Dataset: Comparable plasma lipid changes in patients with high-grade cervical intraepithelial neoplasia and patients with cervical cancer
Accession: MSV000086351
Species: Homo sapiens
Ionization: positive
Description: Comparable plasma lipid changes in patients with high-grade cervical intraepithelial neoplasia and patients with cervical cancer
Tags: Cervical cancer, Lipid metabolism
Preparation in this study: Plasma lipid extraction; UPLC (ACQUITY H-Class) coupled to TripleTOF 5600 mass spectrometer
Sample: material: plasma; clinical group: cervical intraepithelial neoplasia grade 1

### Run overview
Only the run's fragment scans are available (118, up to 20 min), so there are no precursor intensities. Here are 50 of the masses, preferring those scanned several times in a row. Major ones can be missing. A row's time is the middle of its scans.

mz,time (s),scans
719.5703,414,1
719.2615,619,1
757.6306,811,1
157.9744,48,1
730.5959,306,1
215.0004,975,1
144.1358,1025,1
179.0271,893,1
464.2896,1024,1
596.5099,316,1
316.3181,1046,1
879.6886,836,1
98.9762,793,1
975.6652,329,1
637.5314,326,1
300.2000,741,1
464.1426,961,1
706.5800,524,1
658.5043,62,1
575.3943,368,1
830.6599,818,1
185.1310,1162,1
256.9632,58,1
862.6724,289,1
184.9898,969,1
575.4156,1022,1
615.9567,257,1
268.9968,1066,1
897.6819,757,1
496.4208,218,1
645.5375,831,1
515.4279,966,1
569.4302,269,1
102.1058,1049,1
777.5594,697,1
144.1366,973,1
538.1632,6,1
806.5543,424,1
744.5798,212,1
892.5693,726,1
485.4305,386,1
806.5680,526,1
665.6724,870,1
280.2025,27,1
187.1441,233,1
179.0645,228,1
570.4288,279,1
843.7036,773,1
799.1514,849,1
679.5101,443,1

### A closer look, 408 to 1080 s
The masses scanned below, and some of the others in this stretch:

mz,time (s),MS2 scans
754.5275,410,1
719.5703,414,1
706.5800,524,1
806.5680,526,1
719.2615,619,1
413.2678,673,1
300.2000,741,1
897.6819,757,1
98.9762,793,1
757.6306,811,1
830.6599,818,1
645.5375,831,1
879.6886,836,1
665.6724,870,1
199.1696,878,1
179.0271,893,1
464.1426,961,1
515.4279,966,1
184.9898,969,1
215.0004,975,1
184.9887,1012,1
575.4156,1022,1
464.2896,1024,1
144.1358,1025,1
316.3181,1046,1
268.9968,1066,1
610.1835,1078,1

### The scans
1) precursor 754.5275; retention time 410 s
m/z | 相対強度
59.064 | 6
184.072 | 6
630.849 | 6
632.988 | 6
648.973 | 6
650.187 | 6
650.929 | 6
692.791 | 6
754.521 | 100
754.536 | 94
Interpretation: Ion formula probably C42H75NO8P+. What was isolated is the M+2 isotope of that ion.

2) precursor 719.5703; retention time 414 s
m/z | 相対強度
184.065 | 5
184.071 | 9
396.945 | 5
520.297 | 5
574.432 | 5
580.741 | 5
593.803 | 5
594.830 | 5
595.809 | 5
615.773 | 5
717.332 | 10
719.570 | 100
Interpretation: Ion formula probably C39H80N2O7P+.

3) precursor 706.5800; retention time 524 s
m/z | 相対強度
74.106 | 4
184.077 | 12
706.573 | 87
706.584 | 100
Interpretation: Likely the lipid PC O-31:0 (C39H80NO7P, [M+H]+). Confidence 0.81.
Annotated peaks:
- m/z 184.077 C12H10NO+
- m/z 706.573 C39H81NO7P+ (precursor)

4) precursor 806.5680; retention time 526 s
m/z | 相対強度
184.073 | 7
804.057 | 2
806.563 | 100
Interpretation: Likely the lipid PC 38:6 (C46H80NO8P, [M+H]+). Confidence 0.74.
Annotated peaks:
- m/z 184.073 C5H15NO4P+
- m/z 806.563 C46H81NO8P+ (precursor)

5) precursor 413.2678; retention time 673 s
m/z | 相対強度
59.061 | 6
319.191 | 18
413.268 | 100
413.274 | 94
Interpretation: Ion formula probably C24H38NaO4+. Confidence 0.54.

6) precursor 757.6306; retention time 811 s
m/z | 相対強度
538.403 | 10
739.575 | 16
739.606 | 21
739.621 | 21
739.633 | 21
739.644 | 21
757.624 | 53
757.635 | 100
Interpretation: Tentatively the lipid HexCer 38:1;O2 (C44H85NO8, [M+H]+). What was isolated is the M+1 isotope of that ion. Confidence 0.67.

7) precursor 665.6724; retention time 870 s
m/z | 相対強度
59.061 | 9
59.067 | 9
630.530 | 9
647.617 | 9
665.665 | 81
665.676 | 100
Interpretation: Reads as inorganic or metal-containing ion. Confidence 0.65.

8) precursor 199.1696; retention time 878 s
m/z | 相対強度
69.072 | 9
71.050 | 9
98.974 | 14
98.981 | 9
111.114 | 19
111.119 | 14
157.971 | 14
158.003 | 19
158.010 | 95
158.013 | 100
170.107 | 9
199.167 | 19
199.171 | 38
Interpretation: Ion formula probably C12H23O2+. The call may need more than this one scan. Some main peaks are unassigned, so the spectrum may be mixed.

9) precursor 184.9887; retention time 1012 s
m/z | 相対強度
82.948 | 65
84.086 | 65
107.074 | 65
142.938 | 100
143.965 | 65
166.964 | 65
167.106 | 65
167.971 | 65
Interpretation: Reads as inorganic or metal-containing ion. Confidence 0.65.

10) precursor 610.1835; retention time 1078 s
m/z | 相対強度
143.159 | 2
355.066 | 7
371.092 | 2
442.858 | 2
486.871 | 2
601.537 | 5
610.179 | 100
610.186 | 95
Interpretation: Reads as siloxane background ion. This scan alone may not settle the call. Confidence 0.93.

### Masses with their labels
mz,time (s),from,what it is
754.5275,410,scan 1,perhaps an isotope peak of C42H75NO8P+
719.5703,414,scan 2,tentatively C39H80N2O7P+
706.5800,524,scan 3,"likely PC O-31:0, C39H80NO7P [M+H]+"
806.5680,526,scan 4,"likely PC 38:6, C46H80NO8P [M+H]+"
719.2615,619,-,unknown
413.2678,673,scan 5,tentatively C24H38NaO4+
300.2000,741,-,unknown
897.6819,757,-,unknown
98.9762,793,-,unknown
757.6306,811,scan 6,perhaps an isotope peak of C44H86NO8+
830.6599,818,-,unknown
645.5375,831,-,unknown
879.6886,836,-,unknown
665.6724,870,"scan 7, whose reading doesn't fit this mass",unknown
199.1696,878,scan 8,tentatively C12H23O2+ (the spectrum may be mixed)
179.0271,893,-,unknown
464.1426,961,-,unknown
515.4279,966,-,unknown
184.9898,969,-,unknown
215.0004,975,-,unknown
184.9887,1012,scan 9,probably an inorganic or metal-containing ion
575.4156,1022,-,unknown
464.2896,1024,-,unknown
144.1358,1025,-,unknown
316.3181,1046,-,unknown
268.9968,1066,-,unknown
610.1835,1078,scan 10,probably a siloxane background ion